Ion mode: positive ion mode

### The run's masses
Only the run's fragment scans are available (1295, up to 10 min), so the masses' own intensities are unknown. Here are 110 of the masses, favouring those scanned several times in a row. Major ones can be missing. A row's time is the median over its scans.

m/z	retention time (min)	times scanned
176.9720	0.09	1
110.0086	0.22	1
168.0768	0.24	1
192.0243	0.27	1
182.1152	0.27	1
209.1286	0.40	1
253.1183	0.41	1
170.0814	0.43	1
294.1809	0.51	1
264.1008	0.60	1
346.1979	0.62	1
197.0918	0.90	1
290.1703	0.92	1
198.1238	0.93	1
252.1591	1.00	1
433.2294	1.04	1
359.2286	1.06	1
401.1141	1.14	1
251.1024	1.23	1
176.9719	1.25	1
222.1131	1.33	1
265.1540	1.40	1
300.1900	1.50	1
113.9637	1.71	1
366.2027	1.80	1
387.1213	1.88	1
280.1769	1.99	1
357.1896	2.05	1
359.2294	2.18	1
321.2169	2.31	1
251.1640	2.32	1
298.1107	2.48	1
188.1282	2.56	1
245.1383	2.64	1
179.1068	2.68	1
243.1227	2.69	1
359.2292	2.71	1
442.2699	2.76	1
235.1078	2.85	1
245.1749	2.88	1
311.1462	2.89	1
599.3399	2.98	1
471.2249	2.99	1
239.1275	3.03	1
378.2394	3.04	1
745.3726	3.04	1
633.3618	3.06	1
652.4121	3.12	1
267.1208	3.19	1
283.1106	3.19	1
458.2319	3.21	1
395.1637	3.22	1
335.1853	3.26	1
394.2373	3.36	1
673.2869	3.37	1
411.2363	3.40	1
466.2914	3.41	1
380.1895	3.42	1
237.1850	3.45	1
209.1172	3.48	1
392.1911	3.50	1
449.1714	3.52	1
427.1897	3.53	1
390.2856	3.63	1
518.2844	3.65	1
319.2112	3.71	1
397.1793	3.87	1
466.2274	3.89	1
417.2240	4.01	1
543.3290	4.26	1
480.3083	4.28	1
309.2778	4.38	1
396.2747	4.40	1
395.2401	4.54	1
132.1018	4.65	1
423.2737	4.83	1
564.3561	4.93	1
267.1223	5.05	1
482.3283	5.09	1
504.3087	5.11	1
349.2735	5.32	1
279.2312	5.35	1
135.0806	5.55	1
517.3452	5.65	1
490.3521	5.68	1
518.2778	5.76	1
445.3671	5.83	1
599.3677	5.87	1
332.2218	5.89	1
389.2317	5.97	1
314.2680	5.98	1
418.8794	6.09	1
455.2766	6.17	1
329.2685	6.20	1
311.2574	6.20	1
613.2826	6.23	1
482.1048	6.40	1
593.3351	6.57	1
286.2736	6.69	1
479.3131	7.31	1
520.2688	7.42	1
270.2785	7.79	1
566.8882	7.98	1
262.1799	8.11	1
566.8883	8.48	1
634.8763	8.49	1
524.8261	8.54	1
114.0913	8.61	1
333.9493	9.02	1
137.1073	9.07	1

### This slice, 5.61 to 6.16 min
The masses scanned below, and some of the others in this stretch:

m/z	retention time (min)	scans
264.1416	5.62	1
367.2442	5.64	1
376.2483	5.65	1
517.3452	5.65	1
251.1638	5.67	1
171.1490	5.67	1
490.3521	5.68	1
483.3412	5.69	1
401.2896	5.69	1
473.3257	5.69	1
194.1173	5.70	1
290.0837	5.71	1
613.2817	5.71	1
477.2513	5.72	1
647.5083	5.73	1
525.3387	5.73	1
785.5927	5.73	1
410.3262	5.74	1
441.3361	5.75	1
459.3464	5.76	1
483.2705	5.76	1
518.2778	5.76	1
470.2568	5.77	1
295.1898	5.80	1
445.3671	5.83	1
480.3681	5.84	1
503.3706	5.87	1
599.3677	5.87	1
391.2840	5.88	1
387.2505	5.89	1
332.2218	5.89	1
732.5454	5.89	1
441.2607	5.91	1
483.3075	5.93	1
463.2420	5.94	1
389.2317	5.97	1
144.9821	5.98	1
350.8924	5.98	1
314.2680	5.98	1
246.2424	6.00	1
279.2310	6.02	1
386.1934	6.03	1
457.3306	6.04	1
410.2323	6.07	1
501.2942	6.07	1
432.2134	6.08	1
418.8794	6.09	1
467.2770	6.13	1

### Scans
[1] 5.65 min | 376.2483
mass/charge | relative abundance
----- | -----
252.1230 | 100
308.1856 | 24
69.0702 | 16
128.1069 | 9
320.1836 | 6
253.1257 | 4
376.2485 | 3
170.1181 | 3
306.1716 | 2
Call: Ion formula C22H34NO4+; adduct and structure open. Confidence 0.97.
Peaks:
- 69.0702: C5H9+
- 128.1069: C7H14NO+
- 252.1230: C13H18NO4+ loss of C9H16
- 308.1856: C17H26NO4+ loss of C5H8
- 376.2485: precursor

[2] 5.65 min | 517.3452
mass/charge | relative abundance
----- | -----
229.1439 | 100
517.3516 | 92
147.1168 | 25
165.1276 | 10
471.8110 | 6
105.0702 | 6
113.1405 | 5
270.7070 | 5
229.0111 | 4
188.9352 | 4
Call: Small ions: 165.1276 C11H17O+, 147.1168 C11H15+, 105.0702 C8H9+. No formula scored well. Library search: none.

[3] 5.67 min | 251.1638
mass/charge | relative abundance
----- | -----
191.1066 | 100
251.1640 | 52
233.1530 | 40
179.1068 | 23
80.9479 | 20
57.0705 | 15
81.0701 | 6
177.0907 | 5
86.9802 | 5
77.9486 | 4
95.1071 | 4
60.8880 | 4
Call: C15H23O3+; most likely C15H22O3 as [M+H]+. No structure assigned. Confidence 0.93.
Peaks:
- 57.0705: C4H9+ loss of C11H14O3
- 81.0701: C6H9+ loss of C9H14O3
- 177.0907: C11H13O2+ loss of C4H10O
- 179.1068: C11H15O2+ loss of C4H8O
- 191.1066: C12H15O2+ loss of C3H8O
- 233.1530: C15H21O2+ loss of H2O
- 251.1640: precursor

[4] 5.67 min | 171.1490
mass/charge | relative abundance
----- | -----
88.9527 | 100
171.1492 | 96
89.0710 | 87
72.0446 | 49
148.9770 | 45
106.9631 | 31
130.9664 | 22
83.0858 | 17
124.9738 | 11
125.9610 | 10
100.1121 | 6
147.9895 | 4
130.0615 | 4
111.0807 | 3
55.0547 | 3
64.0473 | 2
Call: C9H19N2O+; most likely C9H18N2O as [M+H]+. No structure assigned.

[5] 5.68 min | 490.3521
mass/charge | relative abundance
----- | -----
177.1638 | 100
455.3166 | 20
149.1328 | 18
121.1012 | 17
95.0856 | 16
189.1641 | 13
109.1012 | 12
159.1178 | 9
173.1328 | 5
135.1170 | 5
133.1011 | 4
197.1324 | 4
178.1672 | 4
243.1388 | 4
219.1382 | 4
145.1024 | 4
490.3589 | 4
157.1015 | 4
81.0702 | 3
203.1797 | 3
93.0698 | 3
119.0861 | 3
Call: C29H48NO5+; most likely C29H44O5 as [M+NH4]+. No structure assigned. Confidence 0.98.
Peaks:
- 95.0856: C7H11+
- 109.1012: C8H13+
- 121.1012: C9H13+
- 133.1011: C10H13+
- 135.1170: C10H15+
- 149.1328: C11H17+
- 159.1178: C12H15+
- 173.1328: C13H17+
- 177.1638: C13H21+
- 189.1641: C14H21+
- 197.1324: C15H17+
- 455.3166: C29H43O4+ loss of H2O + NH3
- 490.3589: precursor

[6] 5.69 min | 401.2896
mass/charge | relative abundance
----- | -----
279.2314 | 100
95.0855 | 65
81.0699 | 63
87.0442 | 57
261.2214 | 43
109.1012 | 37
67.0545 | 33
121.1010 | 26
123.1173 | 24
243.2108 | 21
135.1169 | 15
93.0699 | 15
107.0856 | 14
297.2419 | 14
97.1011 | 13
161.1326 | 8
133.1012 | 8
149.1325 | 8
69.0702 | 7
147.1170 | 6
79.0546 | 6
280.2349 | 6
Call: Ion formula probably C22H41O6+. Confidence 0.69.
Peaks:
- 67.0545: C5H7+
- 69.0702: C5H9+
- 79.0546: C6H7+
- 81.0699: C6H9+
- 87.0442: C4H7O2+
- 93.0699: C7H9+
- 95.0855: C7H11+
- 97.1011: C7H13+
- 107.0856: C8H11+
- 109.1012: C8H13+
- 121.1010: C9H13+
- 123.1173: C9H15+
- 133.1012: C10H13+
- 135.1169: C10H15+
- 147.1170: C11H15+
- 149.1325: C11H17+
- 161.1326: C12H17+
- 279.2314: C18H31O2+ loss of C4H10O4
- 297.2419: C18H33O3+ loss of C4H8O3

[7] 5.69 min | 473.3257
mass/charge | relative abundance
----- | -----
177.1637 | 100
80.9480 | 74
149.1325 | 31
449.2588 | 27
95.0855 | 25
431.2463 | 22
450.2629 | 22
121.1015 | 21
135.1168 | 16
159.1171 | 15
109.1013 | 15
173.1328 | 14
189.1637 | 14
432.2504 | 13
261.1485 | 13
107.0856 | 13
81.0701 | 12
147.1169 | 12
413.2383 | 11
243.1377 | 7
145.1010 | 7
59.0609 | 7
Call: Elutes with scan 5, and together they fit one molecule, C29H44O5, as [M+NH4]+ there and [M+H]+ here. So this ion is probably C29H45O5+.
Peaks:
- 81.0701: C6H9+
- 95.0855: C7H11+
- 107.0856: C8H11+
- 109.1013: C8H13+
- 121.1015: C9H13+
- 135.1168: C10H15+
- 145.1010: C11H13+
- 147.1169: C11H15+
- 149.1325: C11H17+
- 159.1171: C12H15+
- 173.1328: C13H17+
- 177.1637: C13H21+
- 189.1637: C14H21+
- 243.1377: C16H19O2+
- 261.1485: C16H21O3+

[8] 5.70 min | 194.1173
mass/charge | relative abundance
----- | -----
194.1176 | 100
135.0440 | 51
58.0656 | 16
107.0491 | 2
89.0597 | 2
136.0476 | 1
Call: Tentatively (4-carboxyphenyl)methyl-trimethylazanium, C[N+](C)(C)Cc1ccc(C(=O)O)cc1 (C11H16NO2, [M]+). Confidence 0.58.
Peaks:
- 58.0656: C3H8N+ loss of C8H8O2
- 107.0491: C7H7O+ loss of C4H9NO
- 135.0440: C8H7O2+ loss of C3H9N
- 194.1176: precursor
Possible structures for C11H16NO2 [M]+ (probability):
- (4-carboxyphenyl)methyl-trimethylazanium, C[N+](C)(C)Cc1ccc(C(=O)O)cc1: 58%
- (3-carboxyphenyl)methyl-trimethylazanium, C[N+](C)(C)Cc1cccc(C(=O)O)c1: 6%
- not listed: 36%

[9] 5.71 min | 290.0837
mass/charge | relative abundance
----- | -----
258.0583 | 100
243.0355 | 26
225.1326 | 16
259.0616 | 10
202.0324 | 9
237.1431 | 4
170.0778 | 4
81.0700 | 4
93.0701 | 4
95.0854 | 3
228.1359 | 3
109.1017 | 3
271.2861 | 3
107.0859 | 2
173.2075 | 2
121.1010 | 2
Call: Ion formula probably C15H16NO3S+. A better scan would help confirm this. Confidence 0.77.
Peaks:
- 202.0324: C11H8NOS+ loss of C4H8O2
- 243.0355: C13H9NO2S+•
- 258.0583: C14H12NO2S+ loss of CH4O

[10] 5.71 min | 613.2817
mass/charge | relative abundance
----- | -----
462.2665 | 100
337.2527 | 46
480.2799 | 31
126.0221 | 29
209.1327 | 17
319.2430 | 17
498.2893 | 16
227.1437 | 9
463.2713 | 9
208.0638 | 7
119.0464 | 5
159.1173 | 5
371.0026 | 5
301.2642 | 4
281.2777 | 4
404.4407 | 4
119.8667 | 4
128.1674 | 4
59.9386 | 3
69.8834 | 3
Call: Tentatively 3-Sulfocholyltaurine, CC(CCC(=O)NCCS(=O)(=O)O)C1CCC2C3C(O)CC4CC(OS(=O)(=O)O)CCC4(C)C3CC(O)C12C or a related isomer (C26H45NO10S2, [M+NH4]+). Confidence 0.52. Class: Steroids and steroid derivatives.
Peaks:
- 126.0221: C2H8NO3S+
- 159.1173: C12H15+
- 208.0638: C7H14NO4S+
- 227.1437: C16H19O+
- 301.2642: C20H33N2+
Possible structures for C26H45NO10S2 [M+NH4]+ (probability):
- 3-Sulfocholyltaurine, CC(CCC(=O)NCCS(=O)(=O)O)C1CCC2C3C(O)CC4CC(OS(=O)(=O)O)CCC4(C)C3CC(O)C12C: 28%
- CC(CCC(=O)NCCS(=O)(=O)O)C1CCC2C3C(OS(=O)(=O)O)CC4CC(O)CCC4(C)C3CC(O)C12C: 14%
- CC(CCC(=O)NCCS(=O)(=O)O)C1CCC2C3C(O)CC4CC(O)CCC4(C)C3CC(OS(=O)(=O)O)C12C (in silico): 3%
- not listed: 55%

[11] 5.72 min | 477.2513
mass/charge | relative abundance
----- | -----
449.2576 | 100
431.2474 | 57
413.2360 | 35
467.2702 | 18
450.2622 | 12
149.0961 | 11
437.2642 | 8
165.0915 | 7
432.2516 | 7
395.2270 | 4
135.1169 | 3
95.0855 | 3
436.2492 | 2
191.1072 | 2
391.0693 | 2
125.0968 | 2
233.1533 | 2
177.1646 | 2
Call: Mass differences fit CO to 449.2576, CH2O2 to 431.2474, CH2O2 + H2O to 413.2360. Candidate ion formulas, none certain: C25H38N2O5P+, score 0.15; C26H38ClN2O4+, score 0.09. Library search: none.

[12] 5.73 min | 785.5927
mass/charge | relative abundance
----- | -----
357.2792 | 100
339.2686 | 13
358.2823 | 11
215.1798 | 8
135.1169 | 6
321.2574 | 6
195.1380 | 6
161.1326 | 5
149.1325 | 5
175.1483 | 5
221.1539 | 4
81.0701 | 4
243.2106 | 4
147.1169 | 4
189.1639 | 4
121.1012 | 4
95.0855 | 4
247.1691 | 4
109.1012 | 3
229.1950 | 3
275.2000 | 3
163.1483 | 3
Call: Ion formula C48H81O8+; adduct and structure open. Confidence 1.00. Class: Steroids and steroid derivatives.
Peaks:
- 81.0701: C6H9+
- 135.1169: C10H15+
- 147.1169: C11H15+
- 149.1325: C11H17+
- 161.1326: C12H17+
- 175.1483: C13H19+
- 195.1380: C12H19O2+
- 215.1798: C16H23+
- 221.1539: C14H21O2+
- 243.2106: C18H27+
- 321.2574: C24H33+
- 339.2686: C24H35O+
- 357.2792: C24H37O2+

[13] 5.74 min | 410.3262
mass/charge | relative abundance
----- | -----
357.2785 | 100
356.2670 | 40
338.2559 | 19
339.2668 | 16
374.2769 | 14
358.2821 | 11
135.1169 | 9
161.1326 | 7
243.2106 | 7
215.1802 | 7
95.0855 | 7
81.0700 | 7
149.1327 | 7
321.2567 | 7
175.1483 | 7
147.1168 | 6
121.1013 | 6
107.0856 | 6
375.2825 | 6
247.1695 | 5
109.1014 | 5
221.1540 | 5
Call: Likely Deoxycholic acid, CC(CCC(=O)O)C1CCC2C3CCC4CC(O)CCC4(C)C3CC(O)C12C or a close isomer (C24H40O4, [M+NH4]+). Confidence 0.82. Class: Steroids and steroid derivatives.
Peaks:
- 81.0700: C6H9+
- 95.0855: C7H11+
- 107.0856: C8H11+
- 109.1014: C8H13+
- 121.1013: C9H13+
- 135.1169: C10H15+
- 147.1168: C11H15+
- 149.1327: C11H17+
- 161.1326: C12H17+
- 175.1483: C13H19+
- 215.1802: C16H23+
- 221.1540: C14H21O2+ loss of C10H23NO2
- 321.2567: C24H33+
- 339.2668: C24H35O+
- 357.2785: C24H37O2+ loss of 2 H2O + NH3
Possible structures for C24H40O4 [M+NH4]+ (probability):
- Deoxycholic acid, CC(CCC(=O)O)C1CCC2C3CCC4CC(O)CCC4(C)C3CC(O)C12C: 40%
- Hyodeoxycholic acid, CC(CCC(=O)O)C1CCC2C3CC(O)C4CC(O)CCC4(C)C3CCC12C: 8%
- ChenoDeoxyCholic acid, CC(CCC(=O)O)C1CCC2C3C(O)CC4CC(O)CCC4(C)C3CCC12C: 8%
- CC(CCC(=O)O)C1CCC2C3CCC4CC(O)CCC4(C)C3C(O)CC12C: 4%
- 11beta,12beta-Dihydroxy-5beta-cholan-24-oic Acid, CC(CCC(=O)O)C1CCC2C3CCC4CCCCC4(C)C3C(O)C(O)C12C: 4%
- not listed: 36%

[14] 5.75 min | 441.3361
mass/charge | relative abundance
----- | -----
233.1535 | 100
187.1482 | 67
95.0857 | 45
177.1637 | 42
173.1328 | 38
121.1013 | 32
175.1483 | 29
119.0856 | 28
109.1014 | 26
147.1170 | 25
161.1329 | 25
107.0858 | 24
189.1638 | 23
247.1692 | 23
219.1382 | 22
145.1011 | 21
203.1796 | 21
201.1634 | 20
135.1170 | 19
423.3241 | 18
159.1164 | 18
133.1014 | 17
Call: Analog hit: Obeticholic acid | CCC1C(O)C2C3CCC(C(C)CCC(=O)O)C3(C)CCC2C2(C)CCC(O)CC12 | [M+H-2H2O]+ | delta +56.0262 | +C3H4O. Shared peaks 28, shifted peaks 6. That gives C29H45O3+. The scaffold is a hypothesis.
Peaks:
- 95.0857: C7H11+
- 107.0858: C8H11+
- 109.1014: C8H13+
- 119.0856: C9H11+
- 121.1013: C9H13+
- 133.1014: C10H13+
- 135.1170: C10H15+
- 145.1011: C11H13+
- 147.1170: C11H15+
- 159.1164: C12H15+
- 161.1329: C12H17+
- 173.1328: C13H17+
- 175.1483: C13H19+
- 177.1637: C13H21+
- 187.1482: C14H19+
- 189.1638: C14H21+
- 201.1634: C15H21+
- 203.1796: C15H23+
- 219.1382: C14H19O2+
- 233.1535: C15H21O2+
- 247.1692: C16H23O2+ loss of C13H22O

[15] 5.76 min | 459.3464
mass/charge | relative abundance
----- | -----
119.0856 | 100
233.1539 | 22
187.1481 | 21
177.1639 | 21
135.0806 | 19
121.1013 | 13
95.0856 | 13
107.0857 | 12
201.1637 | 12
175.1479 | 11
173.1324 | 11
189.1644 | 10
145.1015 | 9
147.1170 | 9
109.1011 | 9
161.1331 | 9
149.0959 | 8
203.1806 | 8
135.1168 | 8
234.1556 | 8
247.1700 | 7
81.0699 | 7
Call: Ion formula C29H47O4+; adduct and structure open. Confidence 1.00.
Peaks:
- 81.0699: C6H9+
- 95.0856: C7H11+
- 107.0857: C8H11+
- 109.1011: C8H13+
- 119.0856: C9H11+
- 121.1013: C9H13+
- 135.0806: C9H11O+
- 135.1168: C10H15+
- 145.1015: C11H13+
- 147.1170: C11H15+
- 149.0959: C10H13O+
- 161.1331: C12H17+
- 173.1324: C13H17+
- 175.1479: C13H19+
- 177.1639: C13H21+
- 187.1481: C14H19+
- 189.1644: C14H21+
- 201.1637: C15H21+
- 203.1806: C15H23+
- 233.1539: C15H21O2+
- 247.1700: C16H23O2+

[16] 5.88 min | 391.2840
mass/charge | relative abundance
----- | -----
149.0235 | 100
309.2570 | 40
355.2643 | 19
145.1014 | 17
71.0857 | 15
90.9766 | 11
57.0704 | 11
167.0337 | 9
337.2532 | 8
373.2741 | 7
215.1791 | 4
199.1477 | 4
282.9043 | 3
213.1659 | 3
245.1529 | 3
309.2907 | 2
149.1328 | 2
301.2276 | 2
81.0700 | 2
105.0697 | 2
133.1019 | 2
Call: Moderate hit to 12-Ketolithocholic acid, C1CC(C(C)CCC(=O)O)C2(C)C(=O)CC3C(CCC4CC(O)CCC43C)C12; C24H38O4 as [M+H]+. The formula is firmer than the structure. Compound class: Lipids and lipid-like molecules > Steroids and steroid derivatives.
Peaks:
- 81.0700: C6H9+
- 105.0697: C8H9+
- 133.1019: C10H13+
- 145.1014: C11H13+
- 149.0235: C8H5O3+
- 149.1328: C11H17+
- 167.0337: C8H7O4+
- 199.1477: C15H19+ loss of C9H20O4
- 215.1791: C16H23+ loss of C8H16O4
- 245.1529: C16H21O2+ loss of C8H18O2
- 309.2570: C23H33+
- 337.2532: C24H33O+ loss of 3 H2O
- 355.2643: C24H35O2+ loss of 2 H2O
- 373.2741: C24H37O3+ loss of H2O

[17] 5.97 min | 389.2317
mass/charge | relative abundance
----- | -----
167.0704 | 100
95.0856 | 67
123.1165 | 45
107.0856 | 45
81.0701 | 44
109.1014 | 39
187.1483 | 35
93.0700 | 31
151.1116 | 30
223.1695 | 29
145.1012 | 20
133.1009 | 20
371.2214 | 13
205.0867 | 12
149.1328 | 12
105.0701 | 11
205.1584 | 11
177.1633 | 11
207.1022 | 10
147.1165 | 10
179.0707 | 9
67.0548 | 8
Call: Ion formula C23H33O5+; adduct and structure open. Confidence 0.91.
Peaks:
- 67.0548: C5H7+
- 81.0701: C6H9+
- 93.0700: C7H9+
- 95.0856: C7H11+
- 105.0701: C8H9+
- 107.0856: C8H11+
- 109.1014: C8H13+
- 123.1165: C9H15+
- 133.1009: C10H13+
- 145.1012: C11H13+
- 147.1165: C11H15+
- 149.1328: C11H17+
- 151.1116: C10H15O+
- 167.0704: C9H11O3+
- 177.1633: C13H21+
- 179.0707: C10H11O3+
- 187.1483: C14H19+
- 205.0867: C12H13O3+ loss of C11H20O2
- 205.1584: C14H21O+ loss of C9H12O4
- 207.1022: C12H15O3+ loss of C11H18O2
- 223.1695: C14H23O2+ loss of C9H10O3
- 371.2214: C23H31O4+ loss of H2O

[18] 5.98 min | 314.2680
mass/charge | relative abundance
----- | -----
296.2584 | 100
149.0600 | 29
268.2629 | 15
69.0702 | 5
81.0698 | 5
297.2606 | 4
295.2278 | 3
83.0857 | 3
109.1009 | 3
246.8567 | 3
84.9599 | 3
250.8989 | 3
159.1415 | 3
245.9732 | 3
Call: Ion formula C18H36NO3+; adduct and structure open. Confidence 0.99.
Peaks:
- 69.0702: C5H9+
- 81.0698: C6H9+
- 268.2629: C17H34NO+ loss of CH2O2
- 296.2584: C18H34NO2+ loss of H2O

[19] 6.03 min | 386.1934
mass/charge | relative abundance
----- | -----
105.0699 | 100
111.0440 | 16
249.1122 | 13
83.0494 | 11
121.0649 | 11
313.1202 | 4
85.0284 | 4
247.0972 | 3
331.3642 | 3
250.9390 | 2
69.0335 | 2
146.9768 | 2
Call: C22H28NO5+; most likely C22H24O5 as [M+NH4]+. No structure assigned. Confidence 0.96.
Peaks:
- 83.0494: C5H7O+
- 105.0699: C8H9+
- 111.0440: C6H7O2+
- 121.0649: C8H9O+
- 249.1122: C14H17O4+ loss of C8H11NO

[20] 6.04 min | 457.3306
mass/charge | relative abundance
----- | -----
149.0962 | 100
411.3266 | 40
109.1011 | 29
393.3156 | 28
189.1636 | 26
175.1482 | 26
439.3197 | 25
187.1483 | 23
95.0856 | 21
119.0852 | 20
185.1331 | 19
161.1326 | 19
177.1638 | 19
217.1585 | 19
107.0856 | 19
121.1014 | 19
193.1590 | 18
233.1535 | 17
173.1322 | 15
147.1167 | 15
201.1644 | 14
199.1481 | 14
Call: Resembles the [M+H]+ spectrum of Betulonic acid (C=C(C)C1CCC2(C(=O)O)CCC3(C)C(CCC4C5(C)CCC(=O)C(C)(C)C5CCC43C)C12, m/z 455.3520); the precursor differs by +O -CH2. 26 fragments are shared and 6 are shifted. Ion C29H45O4+, neutral C29H44O4. The scaffold is a hypothesis.
Peaks:
- 95.0856: C7H11+
- 107.0856: C8H11+
- 109.1011: C8H13+
- 119.0852: C9H11+
- 121.1014: C9H13+
- 147.1167: C11H15+
- 149.0962: C10H13O+
- 161.1326: C12H17+
- 173.1322: C13H17+
- 175.1482: C13H19+
- 177.1638: C13H21+
- 185.1331: C14H17+
- 187.1483: C14H19+
- 189.1636: C14H21+
- 193.1590: C13H21O+
- 201.1644: C15H21+
- 217.1585: C15H21O+
- 233.1535: C15H21O2+
- 393.3156: C28H41O+ loss of CH2O2 + H2O
- 411.3266: C28H43O2+ loss of CH2O2
- 439.3197: C29H43O3+ loss of H2O

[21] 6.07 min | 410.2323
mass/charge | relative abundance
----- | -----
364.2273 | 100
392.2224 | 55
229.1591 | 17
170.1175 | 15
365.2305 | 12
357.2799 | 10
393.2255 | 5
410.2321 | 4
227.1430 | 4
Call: C25H32NO4+; most likely C25H31NO4 as [M+H]+. No structure assigned. Confidence 0.91.
Peaks:
- 170.1175: C9H16NO2+
- 227.1430: C16H19O+ loss of C9H13NO3
- 229.1591: C16H21O+ loss of C9H11NO3
- 364.2273: C24H30NO2+ loss of CH2O2
- 392.2224: C25H30NO3+ loss of H2O
- 410.2321: precursor

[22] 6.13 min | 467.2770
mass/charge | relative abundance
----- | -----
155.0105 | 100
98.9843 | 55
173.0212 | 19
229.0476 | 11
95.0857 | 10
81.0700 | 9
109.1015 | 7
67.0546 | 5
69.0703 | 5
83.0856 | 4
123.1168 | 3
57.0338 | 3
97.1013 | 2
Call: Ion formula C22H44O8P+; adduct and structure open. Confidence 0.99. Class: Glycerophospholipids.
Peaks:
- 67.0546: C5H7+
- 69.0703: C5H9+
- 81.0700: C6H9+
- 83.0856: C6H11+
- 95.0857: C7H11+
- 98.9843: H4O4P+
- 109.1015: C8H13+
- 155.0105: C3H8O5P+
- 173.0212: C3H10O6P+
- 229.0476: C6H14O7P+

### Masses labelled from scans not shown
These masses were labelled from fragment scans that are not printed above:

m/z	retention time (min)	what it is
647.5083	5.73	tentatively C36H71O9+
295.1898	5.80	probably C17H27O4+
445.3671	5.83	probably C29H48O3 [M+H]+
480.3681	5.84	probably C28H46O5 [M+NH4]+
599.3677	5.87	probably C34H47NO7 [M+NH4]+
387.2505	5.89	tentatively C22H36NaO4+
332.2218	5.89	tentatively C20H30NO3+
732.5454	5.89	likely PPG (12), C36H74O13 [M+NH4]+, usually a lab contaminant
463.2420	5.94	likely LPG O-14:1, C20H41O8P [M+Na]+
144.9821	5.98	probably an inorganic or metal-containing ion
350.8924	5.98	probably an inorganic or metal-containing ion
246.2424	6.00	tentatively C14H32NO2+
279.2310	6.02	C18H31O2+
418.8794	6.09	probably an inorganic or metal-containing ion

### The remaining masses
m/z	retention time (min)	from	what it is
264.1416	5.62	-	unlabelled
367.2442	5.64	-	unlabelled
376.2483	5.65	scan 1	C22H34NO4+
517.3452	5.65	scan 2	unlabelled
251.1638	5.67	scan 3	probably C15H22O3 [M+H]+
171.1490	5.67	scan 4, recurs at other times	probably C9H18N2O [M+H]+ (perhaps background, or a peak's tail)
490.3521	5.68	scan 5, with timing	probably [M+NH4]+ of the molecule that gives 473.3257 (C29H44O5)
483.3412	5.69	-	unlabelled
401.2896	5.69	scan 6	tentatively C22H41O6+
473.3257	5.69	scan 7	probably C29H44O5 [M+H]+
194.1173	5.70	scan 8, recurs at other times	tentatively (4-carboxyphenyl)methyl-trimethylazanium, C11H16NO2 [M]+, usually a lab contaminant (perhaps background, or a peak's tail)
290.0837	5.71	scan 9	tentatively C15H16NO3S+
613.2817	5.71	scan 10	tentatively 3-Sulfocholyltaurine or an isomer, C26H45NO10S2 [M+NH4]+
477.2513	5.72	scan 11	unlabelled
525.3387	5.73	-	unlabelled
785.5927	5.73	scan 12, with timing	probably [2M+H]+ of the molecule that gives 410.3262 (likely Deoxycholic acid or an isomer)
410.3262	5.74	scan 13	likely Deoxycholic acid or an isomer, C24H40O4 [M+NH4]+
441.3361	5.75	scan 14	C29H45O3+
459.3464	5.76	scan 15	C29H47O4+
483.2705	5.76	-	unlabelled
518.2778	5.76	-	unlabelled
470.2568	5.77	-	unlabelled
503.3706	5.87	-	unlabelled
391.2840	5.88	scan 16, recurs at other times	tentatively 12-Ketolithocholic acid or an isomer, C24H38O4 [M+H]+ (perhaps background, or a peak's tail)
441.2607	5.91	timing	probably [M+H]+ of the molecule that gives 463.2420 (likely LPG O-14:1)
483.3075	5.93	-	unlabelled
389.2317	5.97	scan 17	C23H33O5+
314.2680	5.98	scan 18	C18H36NO3+
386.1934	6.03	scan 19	probably C22H24O5 [M+NH4]+
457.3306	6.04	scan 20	probably C29H44O4 [M+H]+
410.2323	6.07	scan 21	probably C25H31NO4 [M+H]+
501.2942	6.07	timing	probably [M+2Na-H]+ of the molecule that gives 457.3306 (C29H44O4)
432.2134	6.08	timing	probably [M+Na]+ of the molecule that gives 410.2323 (C25H31NO4)
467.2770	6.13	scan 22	C22H44O8P+

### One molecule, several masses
- At 5.69 min, 2 masses probably come from one molecule, C29H44O5: 473.3257 [M+H]+ and 490.3521 [M+NH4]+.
- At 5.74 min, 2 masses probably come from one molecule, likely Deoxycholic acid or an isomer (C24H40O4): 410.3262 [M+NH4]+ and 785.5927 [2M+H]+.
- At 5.94 min, 2 masses probably come from one molecule, likely LPG O-14:1 (C20H41O8P): 463.2420 [M+Na]+ and 441.2607 [M+H]+.
- At 6.04 min, 2 masses probably come from one molecule, C29H44O4: 457.3306 [M+H]+ and 501.2942 [M+2Na-H]+.
- At 6.07 min, 2 masses probably come from one molecule, C25H31NO4: 410.2323 [M+H]+ and 432.2134 [M+Na]+.